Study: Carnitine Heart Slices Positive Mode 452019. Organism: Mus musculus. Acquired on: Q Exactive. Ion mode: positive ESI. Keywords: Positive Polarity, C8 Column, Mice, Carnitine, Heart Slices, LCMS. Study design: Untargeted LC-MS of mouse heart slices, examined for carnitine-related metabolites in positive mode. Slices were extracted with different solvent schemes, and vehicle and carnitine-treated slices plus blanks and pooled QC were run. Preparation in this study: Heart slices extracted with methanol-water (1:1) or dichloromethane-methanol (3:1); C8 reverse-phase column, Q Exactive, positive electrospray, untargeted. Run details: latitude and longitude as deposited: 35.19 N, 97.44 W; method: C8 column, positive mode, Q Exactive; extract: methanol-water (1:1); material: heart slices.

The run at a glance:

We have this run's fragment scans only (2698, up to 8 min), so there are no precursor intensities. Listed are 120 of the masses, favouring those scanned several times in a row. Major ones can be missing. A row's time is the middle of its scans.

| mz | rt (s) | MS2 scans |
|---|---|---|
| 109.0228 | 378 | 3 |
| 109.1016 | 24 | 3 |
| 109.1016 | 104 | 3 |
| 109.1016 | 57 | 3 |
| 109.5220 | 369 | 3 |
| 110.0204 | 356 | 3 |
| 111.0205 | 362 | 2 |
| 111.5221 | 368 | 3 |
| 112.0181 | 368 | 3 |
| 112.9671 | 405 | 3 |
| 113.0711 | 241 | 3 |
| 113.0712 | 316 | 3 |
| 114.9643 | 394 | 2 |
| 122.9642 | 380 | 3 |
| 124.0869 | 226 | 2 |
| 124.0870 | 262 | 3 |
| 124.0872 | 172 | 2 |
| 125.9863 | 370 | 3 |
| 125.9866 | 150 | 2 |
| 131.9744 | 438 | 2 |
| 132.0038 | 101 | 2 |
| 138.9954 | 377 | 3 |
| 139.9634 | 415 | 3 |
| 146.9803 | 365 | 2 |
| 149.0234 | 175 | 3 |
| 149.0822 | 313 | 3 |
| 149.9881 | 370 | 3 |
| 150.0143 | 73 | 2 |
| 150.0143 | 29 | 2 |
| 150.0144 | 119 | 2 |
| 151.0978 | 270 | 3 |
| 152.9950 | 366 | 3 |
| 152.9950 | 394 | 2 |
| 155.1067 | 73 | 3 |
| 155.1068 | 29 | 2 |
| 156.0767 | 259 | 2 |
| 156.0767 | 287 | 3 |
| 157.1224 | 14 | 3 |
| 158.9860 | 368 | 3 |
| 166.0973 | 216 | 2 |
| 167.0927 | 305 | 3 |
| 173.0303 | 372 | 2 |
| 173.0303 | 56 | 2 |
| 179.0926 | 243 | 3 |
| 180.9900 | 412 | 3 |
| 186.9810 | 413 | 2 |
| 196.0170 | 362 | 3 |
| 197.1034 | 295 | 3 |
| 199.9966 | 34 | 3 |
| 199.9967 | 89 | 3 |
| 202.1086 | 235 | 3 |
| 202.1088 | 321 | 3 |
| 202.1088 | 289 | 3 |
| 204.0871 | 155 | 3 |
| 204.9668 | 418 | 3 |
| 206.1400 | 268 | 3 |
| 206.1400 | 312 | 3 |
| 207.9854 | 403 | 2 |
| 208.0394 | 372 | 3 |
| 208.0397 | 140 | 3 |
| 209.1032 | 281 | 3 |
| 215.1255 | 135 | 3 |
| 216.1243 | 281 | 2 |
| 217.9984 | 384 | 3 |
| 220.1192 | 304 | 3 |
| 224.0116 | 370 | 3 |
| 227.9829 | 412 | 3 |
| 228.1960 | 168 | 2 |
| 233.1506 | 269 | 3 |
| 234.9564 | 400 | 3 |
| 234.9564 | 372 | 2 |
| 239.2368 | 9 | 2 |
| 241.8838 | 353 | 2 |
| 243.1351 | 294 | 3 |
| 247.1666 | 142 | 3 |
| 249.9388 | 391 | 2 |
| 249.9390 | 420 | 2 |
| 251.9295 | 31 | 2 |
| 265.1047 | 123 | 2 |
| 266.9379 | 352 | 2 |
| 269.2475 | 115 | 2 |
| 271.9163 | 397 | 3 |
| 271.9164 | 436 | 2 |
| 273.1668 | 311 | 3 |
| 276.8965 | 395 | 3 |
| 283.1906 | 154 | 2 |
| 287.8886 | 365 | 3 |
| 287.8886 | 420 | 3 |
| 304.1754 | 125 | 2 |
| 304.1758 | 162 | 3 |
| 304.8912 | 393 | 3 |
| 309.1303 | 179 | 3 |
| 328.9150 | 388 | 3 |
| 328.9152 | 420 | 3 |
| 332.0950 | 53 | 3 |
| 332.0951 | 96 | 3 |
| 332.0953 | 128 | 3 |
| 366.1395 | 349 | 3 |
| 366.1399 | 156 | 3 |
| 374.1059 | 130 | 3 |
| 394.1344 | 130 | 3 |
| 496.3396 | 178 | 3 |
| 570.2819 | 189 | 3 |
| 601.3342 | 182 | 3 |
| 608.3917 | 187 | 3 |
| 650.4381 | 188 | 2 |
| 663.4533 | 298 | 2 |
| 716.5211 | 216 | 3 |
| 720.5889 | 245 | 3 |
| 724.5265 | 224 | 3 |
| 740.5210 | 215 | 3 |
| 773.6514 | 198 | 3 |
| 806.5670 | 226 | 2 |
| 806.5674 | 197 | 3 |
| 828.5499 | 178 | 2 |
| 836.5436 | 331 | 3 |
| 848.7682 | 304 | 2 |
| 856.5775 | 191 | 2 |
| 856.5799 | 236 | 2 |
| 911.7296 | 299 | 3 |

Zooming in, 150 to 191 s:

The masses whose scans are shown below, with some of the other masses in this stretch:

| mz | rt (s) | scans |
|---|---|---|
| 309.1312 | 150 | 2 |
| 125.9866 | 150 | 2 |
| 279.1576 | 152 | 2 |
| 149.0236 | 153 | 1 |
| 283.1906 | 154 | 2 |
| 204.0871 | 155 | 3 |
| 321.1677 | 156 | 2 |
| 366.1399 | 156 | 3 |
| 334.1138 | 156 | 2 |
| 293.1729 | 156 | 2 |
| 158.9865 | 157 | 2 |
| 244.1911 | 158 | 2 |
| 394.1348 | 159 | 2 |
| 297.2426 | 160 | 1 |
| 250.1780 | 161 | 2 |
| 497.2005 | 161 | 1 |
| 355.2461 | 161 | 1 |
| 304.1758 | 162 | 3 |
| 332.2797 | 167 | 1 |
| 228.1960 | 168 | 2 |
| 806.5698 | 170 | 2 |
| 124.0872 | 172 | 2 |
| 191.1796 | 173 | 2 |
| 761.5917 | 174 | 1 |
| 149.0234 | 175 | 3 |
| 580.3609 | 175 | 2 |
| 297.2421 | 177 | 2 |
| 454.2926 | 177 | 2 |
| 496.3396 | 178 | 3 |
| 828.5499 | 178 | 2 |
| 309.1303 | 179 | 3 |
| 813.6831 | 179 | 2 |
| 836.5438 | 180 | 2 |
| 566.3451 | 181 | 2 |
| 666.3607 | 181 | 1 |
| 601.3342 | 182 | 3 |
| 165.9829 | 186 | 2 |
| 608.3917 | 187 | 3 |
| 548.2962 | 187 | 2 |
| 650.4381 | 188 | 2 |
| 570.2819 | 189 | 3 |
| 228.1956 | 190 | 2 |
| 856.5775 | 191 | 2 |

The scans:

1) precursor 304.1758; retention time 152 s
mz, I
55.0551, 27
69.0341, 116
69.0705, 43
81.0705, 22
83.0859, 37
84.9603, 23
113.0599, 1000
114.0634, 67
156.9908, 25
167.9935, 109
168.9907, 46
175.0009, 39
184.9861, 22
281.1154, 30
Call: [M+NH4]+ of C14H22O6, probably C=C(C)C(=O)OCCOCCOCCOC(=O)C(=C)C. Likely class: Carboxylic acids and derivatives.
Peak formulas, by exact mass: m/z 69.0341 C4H5O+ | m/z 69.0705 C5H9+ | m/z 113.0599 C6H9O2+
Possible structures for C14H22O6 [M+NH4]+ (probability): C=C(C)C(=O)OCCOCCOCCOC(=O)C(=C)C 0.71 | none of these 0.29

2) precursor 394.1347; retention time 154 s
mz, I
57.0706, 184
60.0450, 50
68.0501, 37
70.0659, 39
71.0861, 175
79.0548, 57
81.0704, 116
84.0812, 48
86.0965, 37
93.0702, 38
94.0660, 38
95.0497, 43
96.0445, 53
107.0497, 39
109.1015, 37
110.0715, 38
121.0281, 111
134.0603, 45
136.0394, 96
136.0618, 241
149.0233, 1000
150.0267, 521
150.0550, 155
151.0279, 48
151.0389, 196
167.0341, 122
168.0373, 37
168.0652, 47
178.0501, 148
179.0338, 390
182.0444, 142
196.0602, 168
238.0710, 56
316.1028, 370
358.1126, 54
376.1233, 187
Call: Ion C15H24NO11+, likely [M+H]+ of C15H23NO11; structure open.
Peak formulas, by exact mass: m/z 57.0706 C4H9+ | m/z 60.0450 C2H6NO+ | m/z 71.0861 C5H11+ | m/z 79.0548 C6H7+ | m/z 81.0704 C6H9+ | m/z 84.0812 C5H10N+ | m/z 95.0497 C6H7O+ | m/z 96.0445 C5H6NO+ | m/z 121.0281 C7H5O2+ | m/z 134.0603 C8H8NO+ | m/z 136.0394 C7H6NO2+ | m/z 136.0618 C4H10NO4+ | m/z 149.0233 C8H5O3+ | m/z 150.0550 C8H8NO2+ | m/z 151.0389 C8H7O3+ | m/z 167.0341 C8H7O4+ | m/z 168.0652 C8H10NO3+ | m/z 178.0501 C9H8NO3+ | m/z 179.0338 C9H7O4+ | m/z 182.0444 C8H8NO4+ | m/z 196.0602 C9H10NO4+ | m/z 316.1028 C13H18NO8+
Possible structures for C15H23NO11 [M+H]+ (probability): CC(=O)NC1C(O)CC(O)(C(=O)O)OC1C(OC(C)=O)C(O)COC(C)=O 0.19 | CC(=O)NC(C(O)CC(=O)C(=O)O)C(O)C(OC(C)=O)C(O)COC(C)=O 0.05 | CC(=O)NC1C(O)CC(O)(C(=O)O)OC1C(O)C(COC(C)=O)OC(C)=O 0.04 | none of these 0.72

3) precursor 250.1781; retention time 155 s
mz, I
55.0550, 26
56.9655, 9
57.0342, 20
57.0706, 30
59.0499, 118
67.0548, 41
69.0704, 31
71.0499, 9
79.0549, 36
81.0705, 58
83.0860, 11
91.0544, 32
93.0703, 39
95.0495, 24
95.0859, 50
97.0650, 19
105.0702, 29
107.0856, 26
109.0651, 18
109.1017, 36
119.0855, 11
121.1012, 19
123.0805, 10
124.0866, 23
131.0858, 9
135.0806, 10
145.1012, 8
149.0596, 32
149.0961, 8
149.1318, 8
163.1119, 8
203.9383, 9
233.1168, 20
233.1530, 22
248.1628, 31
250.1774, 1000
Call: Ion formula C13H25NNaO2+; adduct and structure open. This ion alone may not settle the call.
Peak formulas, by exact mass: m/z 55.0550 C4H7+ | m/z 57.0342 C3H5O+ | m/z 57.0706 C4H9+ | m/z 59.0499 C3H7O+ | m/z 67.0548 C5H7+ | m/z 69.0704 C5H9+ | m/z 71.0499 C4H7O+ | m/z 79.0549 C6H7+ | m/z 81.0705 C6H9+ | m/z 83.0860 C6H11+ | m/z 91.0544 C7H7+ | m/z 93.0703 C7H9+ | m/z 95.0495 C6H7O+ | m/z 95.0859 C7H11+ | m/z 97.0650 C6H9O+ | m/z 105.0702 C8H9+ | m/z 107.0856 C8H11+ | m/z 109.0651 C7H9O+ | m/z 109.1017 C8H13+ | m/z 119.0855 C9H11+ | m/z 121.1012 C9H13+ | m/z 123.0805 C8H11O+ | m/z 131.0858 C10H11+ | m/z 135.0806 C9H11O+ | m/z 145.1012 C11H13+ | m/z 149.0961 C10H13O+ | m/z 163.1119 C11H15O+ | m/z 250.1774 precursor

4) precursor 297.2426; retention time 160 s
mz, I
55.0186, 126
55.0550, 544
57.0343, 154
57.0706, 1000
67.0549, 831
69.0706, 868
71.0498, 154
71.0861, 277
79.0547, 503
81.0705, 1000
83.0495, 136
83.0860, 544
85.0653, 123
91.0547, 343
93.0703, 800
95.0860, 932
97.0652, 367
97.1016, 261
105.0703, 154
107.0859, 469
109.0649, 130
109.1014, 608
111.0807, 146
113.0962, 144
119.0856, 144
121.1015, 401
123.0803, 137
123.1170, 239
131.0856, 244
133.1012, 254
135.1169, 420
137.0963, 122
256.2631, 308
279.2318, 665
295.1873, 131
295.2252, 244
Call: Ion formula C18H33O3+; adduct and structure open.
Peak formulas, by exact mass: m/z 55.0186 C3H3O+ | m/z 55.0550 C4H7+ | m/z 57.0343 C3H5O+ | m/z 57.0706 C4H9+ | m/z 67.0549 C5H7+ | m/z 69.0706 C5H9+ | m/z 71.0498 C4H7O+ | m/z 71.0861 C5H11+ | m/z 79.0547 C6H7+ | m/z 81.0705 C6H9+ | m/z 83.0495 C5H7O+ | m/z 83.0860 C6H11+ | m/z 85.0653 C5H9O+ | m/z 91.0547 C7H7+ | m/z 93.0703 C7H9+ | m/z 95.0860 C7H11+ | m/z 97.0652 C6H9O+ | m/z 97.1016 C7H13+ | m/z 105.0703 C8H9+ | m/z 107.0859 C8H11+ | m/z 109.0649 C7H9O+ | m/z 109.1014 C8H13+ | m/z 111.0807 C7H11O+ | m/z 113.0962 C7H13O+ | m/z 119.0856 C9H11+ | m/z 121.1015 C9H13+ | m/z 123.0803 C8H11O+ | m/z 123.1170 C9H15+ | m/z 131.0856 C10H11+ | m/z 133.1012 C10H13+ | m/z 135.1169 C10H15+ | m/z 137.0963 C9H13O+ | m/z 279.2318 C18H31O2+

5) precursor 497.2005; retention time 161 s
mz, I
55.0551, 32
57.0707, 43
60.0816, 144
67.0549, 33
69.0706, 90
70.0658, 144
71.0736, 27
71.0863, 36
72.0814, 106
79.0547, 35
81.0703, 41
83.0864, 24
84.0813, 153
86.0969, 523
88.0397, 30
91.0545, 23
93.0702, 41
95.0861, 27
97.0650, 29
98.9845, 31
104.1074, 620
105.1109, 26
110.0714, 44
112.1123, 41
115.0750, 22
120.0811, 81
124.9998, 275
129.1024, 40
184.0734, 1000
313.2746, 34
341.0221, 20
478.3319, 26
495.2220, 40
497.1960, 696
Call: Small ions: 120.0811 C8H10N+, 104.1074 C5H14NO+, 86.0969 C5H12N+, 84.0813 C5H10N+, 72.0814 C4H10N+, 70.0658 C4H8N+, 69.0706 C5H9+, 60.0816 C3H10N+. Commonly read as 104.1074 (choline), 84.0813 (lysine or pipecolate immonium), though other structures fit.

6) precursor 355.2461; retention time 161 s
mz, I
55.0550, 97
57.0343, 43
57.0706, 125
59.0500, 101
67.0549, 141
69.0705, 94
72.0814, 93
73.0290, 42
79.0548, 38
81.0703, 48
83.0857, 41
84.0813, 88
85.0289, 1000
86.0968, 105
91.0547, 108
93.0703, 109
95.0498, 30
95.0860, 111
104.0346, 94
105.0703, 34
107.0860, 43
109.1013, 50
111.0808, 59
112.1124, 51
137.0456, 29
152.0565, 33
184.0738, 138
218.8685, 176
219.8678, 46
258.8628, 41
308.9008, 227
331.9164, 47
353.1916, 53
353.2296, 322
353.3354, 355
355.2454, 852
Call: Small ions: 112.1124 C7H14N+, 111.0808 C7H11O+, 109.1013 C8H13+, 104.0346 C3H6NO3+, 95.0860 C7H11+, 93.0703 C7H9+, 91.0547 C7H7+, 86.0968 C5H12N+, 85.0289 C4H5O2+, 84.0813 C5H10N+, 72.0814 C4H10N+, 69.0705 C5H9+, 67.0549 C5H7+, 59.0500 C3H7O+, 57.0706 C4H9+, 55.0550 C4H7+.

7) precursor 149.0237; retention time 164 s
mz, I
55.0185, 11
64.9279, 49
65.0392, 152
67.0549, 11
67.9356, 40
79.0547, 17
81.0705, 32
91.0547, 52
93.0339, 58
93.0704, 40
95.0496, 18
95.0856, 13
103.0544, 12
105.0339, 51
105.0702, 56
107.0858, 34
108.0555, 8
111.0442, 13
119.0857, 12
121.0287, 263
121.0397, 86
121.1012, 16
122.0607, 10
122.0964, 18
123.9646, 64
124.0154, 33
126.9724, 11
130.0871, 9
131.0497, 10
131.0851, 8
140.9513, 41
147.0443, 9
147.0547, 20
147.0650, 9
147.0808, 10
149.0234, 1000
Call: Ion formula C8H5O3+; adduct and structure open.
Peak formulas, by exact mass: m/z 65.0392 C5H5+ | m/z 93.0339 C6H5O+ | m/z 105.0339 C7H5O+ | m/z 121.0287 C7H5O2+ | m/z 124.0154 C6H4O3+• | m/z 149.0234 precursor

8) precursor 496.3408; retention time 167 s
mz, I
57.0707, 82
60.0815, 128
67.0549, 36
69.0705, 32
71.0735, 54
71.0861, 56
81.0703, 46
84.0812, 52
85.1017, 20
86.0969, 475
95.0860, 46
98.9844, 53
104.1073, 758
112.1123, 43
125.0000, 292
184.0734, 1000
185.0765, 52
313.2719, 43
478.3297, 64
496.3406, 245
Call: lysophosphatidylcholine; LPC 16:0; C24H50NO7P; [M+H]+.
Peak formulas, by exact mass: m/z 57.0707 C4H9+ | m/z 60.0815 C3H10N+ | m/z 71.0861 C5H11+ | m/z 81.0703 C6H9+ | m/z 84.0812 C5H10N+ | m/z 86.0969 C5H12N+ | m/z 95.0860 C7H11+ | m/z 98.9844 H4O4P+ | m/z 104.1073 C5H14NO+ | m/z 112.1123 C7H14N+ | m/z 125.0000 C2H6O4P+ | m/z 184.0734 C5H15NO4P+ | m/z 478.3297 C24H49NO6P+ | m/z 496.3406 precursor

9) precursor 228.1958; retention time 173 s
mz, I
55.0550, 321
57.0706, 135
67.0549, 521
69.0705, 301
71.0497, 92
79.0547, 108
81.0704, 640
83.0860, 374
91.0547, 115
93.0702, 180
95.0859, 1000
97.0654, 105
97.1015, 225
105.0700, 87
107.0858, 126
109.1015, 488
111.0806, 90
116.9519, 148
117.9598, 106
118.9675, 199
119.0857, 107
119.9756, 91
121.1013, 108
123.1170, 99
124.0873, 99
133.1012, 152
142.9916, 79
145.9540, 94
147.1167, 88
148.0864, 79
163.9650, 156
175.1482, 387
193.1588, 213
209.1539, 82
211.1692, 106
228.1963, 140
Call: Ion formula C13H26NO2+; adduct and structure open.
Peak formulas, by exact mass: m/z 55.0550 C4H7+ | m/z 57.0706 C4H9+ | m/z 67.0549 C5H7+ | m/z 69.0705 C5H9+ | m/z 71.0497 C4H7O+ | m/z 79.0547 C6H7+ | m/z 81.0704 C6H9+ | m/z 83.0860 C6H11+ | m/z 91.0547 C7H7+ | m/z 93.0702 C7H9+ | m/z 95.0859 C7H11+ | m/z 97.0654 C6H9O+ | m/z 97.1015 C7H13+ | m/z 105.0700 C8H9+ | m/z 107.0858 C8H11+ | m/z 109.1015 C8H13+ | m/z 111.0806 C7H11O+ | m/z 119.0857 C9H11+ | m/z 121.1013 C9H13+ | m/z 123.1170 C9H15+ | m/z 133.1012 C10H13+ | m/z 147.1167 C11H15+ | m/z 175.1482 C13H19+ | m/z 193.1588 C13H21O+ | m/z 211.1692 C13H23O2+ | m/z 228.1963 precursor

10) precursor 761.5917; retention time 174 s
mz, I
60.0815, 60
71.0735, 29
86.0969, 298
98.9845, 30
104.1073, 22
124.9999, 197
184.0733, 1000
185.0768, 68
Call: Small ions: 86.0969 C5H12N+, 60.0815 C3H10N+.

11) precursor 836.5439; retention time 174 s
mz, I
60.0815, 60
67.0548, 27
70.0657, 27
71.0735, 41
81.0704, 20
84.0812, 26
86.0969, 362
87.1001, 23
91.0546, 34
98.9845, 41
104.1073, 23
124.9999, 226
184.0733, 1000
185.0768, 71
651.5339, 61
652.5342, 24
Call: Small ions: 86.0969 C5H12N+, 60.0815 C3H10N+.

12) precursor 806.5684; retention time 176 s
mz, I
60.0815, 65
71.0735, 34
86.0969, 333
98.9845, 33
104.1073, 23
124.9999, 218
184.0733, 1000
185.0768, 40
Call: PC 38:6, C46H80NO8P, [M+H]+; phosphatidylcholine by its class-specific fragments.
Peak formulas, by exact mass: m/z 60.0815 C3H10N+ | m/z 86.0969 C5H12N+ | m/z 124.9999 C2H6O4P+ | m/z 184.0733 C5H15NO4P+

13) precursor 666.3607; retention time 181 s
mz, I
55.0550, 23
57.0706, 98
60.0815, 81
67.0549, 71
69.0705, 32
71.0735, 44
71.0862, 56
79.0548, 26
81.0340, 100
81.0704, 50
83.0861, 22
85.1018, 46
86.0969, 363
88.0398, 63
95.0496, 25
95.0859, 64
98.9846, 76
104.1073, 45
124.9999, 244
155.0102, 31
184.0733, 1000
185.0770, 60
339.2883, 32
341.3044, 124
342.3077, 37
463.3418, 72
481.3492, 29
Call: Tentatively the lipid PS 25:2;O2 (C31H56NO12P, [M+H]+).
Peak formulas, by exact mass: m/z 57.0706 C4H9+ | m/z 60.0815 C3H10N+ | m/z 67.0549 C5H7+ | m/z 71.0862 C5H11+ | m/z 81.0340 C5H5O+ | m/z 81.0704 C6H9+ | m/z 85.1018 C6H13+ | m/z 86.0969 C5H12N+ | m/z 88.0398 C3H6NO2+ | m/z 95.0859 C7H11+ | m/z 98.9846 H4O4P+ | m/z 104.1073 C5H14NO+ | m/z 124.9999 C2H6O4P+ | m/z 184.0733 C5H15NO4P+ | m/z 463.3418 C28H47O5+

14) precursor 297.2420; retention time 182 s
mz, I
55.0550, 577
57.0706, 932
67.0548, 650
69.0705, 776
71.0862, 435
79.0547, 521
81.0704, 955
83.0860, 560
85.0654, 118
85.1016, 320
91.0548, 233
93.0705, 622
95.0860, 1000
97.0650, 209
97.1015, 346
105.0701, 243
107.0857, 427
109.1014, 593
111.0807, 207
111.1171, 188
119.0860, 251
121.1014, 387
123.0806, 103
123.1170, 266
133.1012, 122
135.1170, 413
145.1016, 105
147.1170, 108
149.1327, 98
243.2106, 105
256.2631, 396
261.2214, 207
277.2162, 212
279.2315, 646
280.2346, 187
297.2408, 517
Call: Level 3: C18H32O3 | [M+H]+ | FA 18:2;O or isomer.
Peak formulas, by exact mass: m/z 55.0550 C4H7+ | m/z 57.0706 C4H9+ | m/z 67.0548 C5H7+ | m/z 69.0705 C5H9+ | m/z 71.0862 C5H11+ | m/z 79.0547 C6H7+ | m/z 81.0704 C6H9+ | m/z 83.0860 C6H11+ | m/z 85.0654 C5H9O+ | m/z 85.1016 C6H13+ | m/z 91.0548 C7H7+ | m/z 93.0705 C7H9+ | m/z 95.0860 C7H11+ | m/z 97.0650 C6H9O+ | m/z 97.1015 C7H13+ | m/z 105.0701 C8H9+ | m/z 107.0857 C8H11+ | m/z 109.1014 C8H13+ | m/z 111.0807 C7H11O+ | m/z 111.1171 C8H15+ | m/z 119.0860 C9H11+ | m/z 121.1014 C9H13+ | m/z 123.1170 C9H15+ | m/z 133.1012 C10H13+ | m/z 135.1170 C10H15+ | m/z 145.1016 C11H13+ | m/z 147.1170 C11H15+ | m/z 149.1327 C11H17+ | m/z 243.2106 C18H27+ | m/z 261.2214 C18H29O+ | m/z 297.2408 precursor

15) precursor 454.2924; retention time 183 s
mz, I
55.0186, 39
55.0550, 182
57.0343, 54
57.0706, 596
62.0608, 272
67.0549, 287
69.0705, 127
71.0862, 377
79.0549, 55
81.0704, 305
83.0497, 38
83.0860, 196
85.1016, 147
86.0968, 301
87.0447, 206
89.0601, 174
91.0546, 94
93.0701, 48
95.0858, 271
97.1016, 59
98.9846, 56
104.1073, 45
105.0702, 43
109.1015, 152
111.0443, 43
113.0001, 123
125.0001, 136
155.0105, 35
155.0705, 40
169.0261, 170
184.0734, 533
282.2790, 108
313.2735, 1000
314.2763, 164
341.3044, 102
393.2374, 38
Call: Ion formula C21H45NO7P+; adduct and structure open. Likely class: Glycerophospholipids.
Peak formulas, by exact mass: m/z 55.0550 C4H7+ | m/z 57.0343 C3H5O+ | m/z 57.0706 C4H9+ | m/z 62.0608 C2H8NO+ | m/z 67.0549 C5H7+ | m/z 69.0705 C5H9+ | m/z 71.0862 C5H11+ | m/z 79.0549 C6H7+ | m/z 81.0704 C6H9+ | m/z 83.0860 C6H11+ | m/z 85.1016 C6H13+ | m/z 86.0968 C5H12N+ | m/z 87.0447 C4H7O2+ | m/z 89.0601 C4H9O2+ | m/z 91.0546 C7H7+ | m/z 93.0701 C7H9+ | m/z 95.0858 C7H11+ | m/z 97.1016 C7H13+ | m/z 98.9846 H4O4P+ | m/z 104.1073 C5H14NO+ | m/z 105.0702 C8H9+ | m/z 109.1015 C8H13+ | m/z 111.0443 C6H7O2+ | m/z 113.0001 CH6O4P+ | m/z 125.0001 C2H6O4P+ | m/z 155.0705 C8H11O3+ | m/z 169.0261 C4H10O5P+ | m/z 184.0734 C5H15NO4P+ | m/z 282.2790 C18H36NO+ | m/z 313.2735 C19H37O3+

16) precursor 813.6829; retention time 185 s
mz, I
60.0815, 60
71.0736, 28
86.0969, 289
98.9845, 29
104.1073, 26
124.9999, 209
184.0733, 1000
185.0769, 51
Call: Lipid: SM 42:2;O2 (C47H93N2O6P, [M+H]+).
Peak formulas, by exact mass: m/z 60.0815 C3H10N+ | m/z 86.0969 C5H12N+ | m/z 124.9999 C2H6O4P+ | m/z 184.0733 C5H15NO4P+

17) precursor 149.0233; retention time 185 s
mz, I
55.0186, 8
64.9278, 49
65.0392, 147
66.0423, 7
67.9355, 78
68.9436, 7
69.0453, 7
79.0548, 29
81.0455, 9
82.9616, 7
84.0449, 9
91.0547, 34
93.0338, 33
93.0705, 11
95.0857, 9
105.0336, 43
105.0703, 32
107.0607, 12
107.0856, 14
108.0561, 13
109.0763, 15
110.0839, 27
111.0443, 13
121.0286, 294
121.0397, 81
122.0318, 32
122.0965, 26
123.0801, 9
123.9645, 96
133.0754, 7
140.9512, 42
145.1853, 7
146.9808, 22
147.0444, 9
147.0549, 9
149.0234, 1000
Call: Ion formula C8H5O3+; adduct and structure open.
Peak formulas, by exact mass: m/z 65.0392 C5H5+ | m/z 93.0338 C6H5O+ | m/z 105.0336 C7H5O+ | m/z 121.0286 C7H5O2+ | m/z 149.0234 precursor

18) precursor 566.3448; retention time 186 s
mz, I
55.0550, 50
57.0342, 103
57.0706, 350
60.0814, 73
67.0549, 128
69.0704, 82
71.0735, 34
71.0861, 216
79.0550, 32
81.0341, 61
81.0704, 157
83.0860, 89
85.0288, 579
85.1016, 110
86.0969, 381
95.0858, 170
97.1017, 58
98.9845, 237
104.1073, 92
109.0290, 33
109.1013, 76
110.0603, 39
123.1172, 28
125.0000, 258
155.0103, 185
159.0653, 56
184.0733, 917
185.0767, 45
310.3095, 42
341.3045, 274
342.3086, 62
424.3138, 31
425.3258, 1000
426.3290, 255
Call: Ion formula C27H53NO9P+; adduct and structure open. Likely class: Glycerophospholipids.
Peak formulas, by exact mass: m/z 55.0550 C4H7+ | m/z 57.0342 C3H5O+ | m/z 57.0706 C4H9+ | m/z 60.0814 C3H10N+ | m/z 67.0549 C5H7+ | m/z 69.0704 C5H9+ | m/z 71.0861 C5H11+ | m/z 81.0341 C5H5O+ | m/z 81.0704 C6H9+ | m/z 83.0860 C6H11+ | m/z 85.0288 C4H5O2+ | m/z 85.1016 C6H13+ | m/z 86.0969 C5H12N+ | m/z 95.0858 C7H11+ | m/z 97.1017 C7H13+ | m/z 98.9845 H4O4P+ | m/z 104.1073 C5H14NO+ | m/z 109.1013 C8H13+ | m/z 125.0000 C2H6O4P+ | m/z 155.0103 C3H8O5P+ | m/z 159.0653 C7H11O4+ | m/z 184.0733 C5H15NO4P+ | m/z 425.3258 C25H45O5+

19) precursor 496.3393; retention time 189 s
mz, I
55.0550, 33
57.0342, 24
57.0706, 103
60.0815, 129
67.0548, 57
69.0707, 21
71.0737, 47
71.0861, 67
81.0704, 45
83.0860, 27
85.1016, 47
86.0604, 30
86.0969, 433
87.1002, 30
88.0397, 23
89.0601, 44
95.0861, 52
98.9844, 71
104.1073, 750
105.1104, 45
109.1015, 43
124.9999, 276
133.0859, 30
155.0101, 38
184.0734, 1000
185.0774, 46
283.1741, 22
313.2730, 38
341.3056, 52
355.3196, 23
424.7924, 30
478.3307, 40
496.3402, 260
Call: Lipid: LPC 16:0 (C24H50NO7P, [M+H]+).
Peak formulas, by exact mass: m/z 57.0706 C4H9+ | m/z 60.0815 C3H10N+ | m/z 67.0548 C5H7+ | m/z 71.0861 C5H11+ | m/z 81.0704 C6H9+ | m/z 85.1016 C6H13+ | m/z 86.0969 C5H12N+ | m/z 95.0861 C7H11+ | m/z 98.9844 H4O4P+ | m/z 104.1073 C5H14NO+ | m/z 109.1015 C8H13+ | m/z 124.9999 C2H6O4P+ | m/z 184.0734 C5H15NO4P+ | m/z 341.3056 C21H41O3+ | m/z 478.3307 C24H49NO6P+ | m/z 496.3402 precursor

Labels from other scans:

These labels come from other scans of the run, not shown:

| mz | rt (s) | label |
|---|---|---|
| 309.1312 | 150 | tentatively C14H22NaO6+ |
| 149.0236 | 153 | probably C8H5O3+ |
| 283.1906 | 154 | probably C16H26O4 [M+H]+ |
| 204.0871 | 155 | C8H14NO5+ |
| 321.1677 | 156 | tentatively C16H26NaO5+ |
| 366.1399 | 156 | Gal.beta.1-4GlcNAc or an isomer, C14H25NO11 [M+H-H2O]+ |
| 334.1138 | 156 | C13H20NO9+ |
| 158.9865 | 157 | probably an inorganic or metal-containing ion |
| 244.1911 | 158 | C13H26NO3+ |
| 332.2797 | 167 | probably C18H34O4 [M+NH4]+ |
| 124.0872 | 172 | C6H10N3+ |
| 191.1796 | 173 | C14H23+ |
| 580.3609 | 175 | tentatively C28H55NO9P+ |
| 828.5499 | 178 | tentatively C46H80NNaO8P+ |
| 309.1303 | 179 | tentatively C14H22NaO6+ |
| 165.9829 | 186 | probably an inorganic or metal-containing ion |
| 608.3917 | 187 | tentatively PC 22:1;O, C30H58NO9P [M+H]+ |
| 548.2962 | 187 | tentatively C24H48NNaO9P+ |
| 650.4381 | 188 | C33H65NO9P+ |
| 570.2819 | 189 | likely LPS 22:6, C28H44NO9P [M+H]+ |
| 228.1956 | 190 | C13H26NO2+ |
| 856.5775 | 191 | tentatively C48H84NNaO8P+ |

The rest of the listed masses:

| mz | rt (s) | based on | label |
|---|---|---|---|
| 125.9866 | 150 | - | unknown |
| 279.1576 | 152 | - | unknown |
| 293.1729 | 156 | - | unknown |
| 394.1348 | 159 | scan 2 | probably C15H23NO11 [M+H]+ |
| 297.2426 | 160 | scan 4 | C18H33O3+ |
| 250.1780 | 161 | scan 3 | probably C13H25NNaO2+ |
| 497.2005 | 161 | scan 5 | unknown |
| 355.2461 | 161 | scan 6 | unknown |
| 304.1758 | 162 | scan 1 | likely C=C(C)C(=O)OCCOCCOCCOC(=O)C(=C)C, C14H22O6 [M+NH4]+, usually a lab contaminant |
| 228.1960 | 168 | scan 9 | C13H26NO2+ |
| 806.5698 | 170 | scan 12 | PC 38:6, C46H80NO8P [M+H]+ |
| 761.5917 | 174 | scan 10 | unknown |
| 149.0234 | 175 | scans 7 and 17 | C8H5O3+ |
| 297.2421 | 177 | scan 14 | tentatively FA 18:2;O or an isomer, C18H32O3 [M+H]+ |
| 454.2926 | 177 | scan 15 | C21H45NO7P+ |
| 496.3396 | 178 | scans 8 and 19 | LPC 16:0, C24H50NO7P [M+H]+ |
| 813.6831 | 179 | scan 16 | SM 42:2;O2, C47H93N2O6P [M+H]+ |
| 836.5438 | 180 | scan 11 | unknown |
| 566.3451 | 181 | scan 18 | C27H53NO9P+ |
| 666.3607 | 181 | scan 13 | tentatively PS 25:2;O2, C31H56NO12P [M+H]+ |
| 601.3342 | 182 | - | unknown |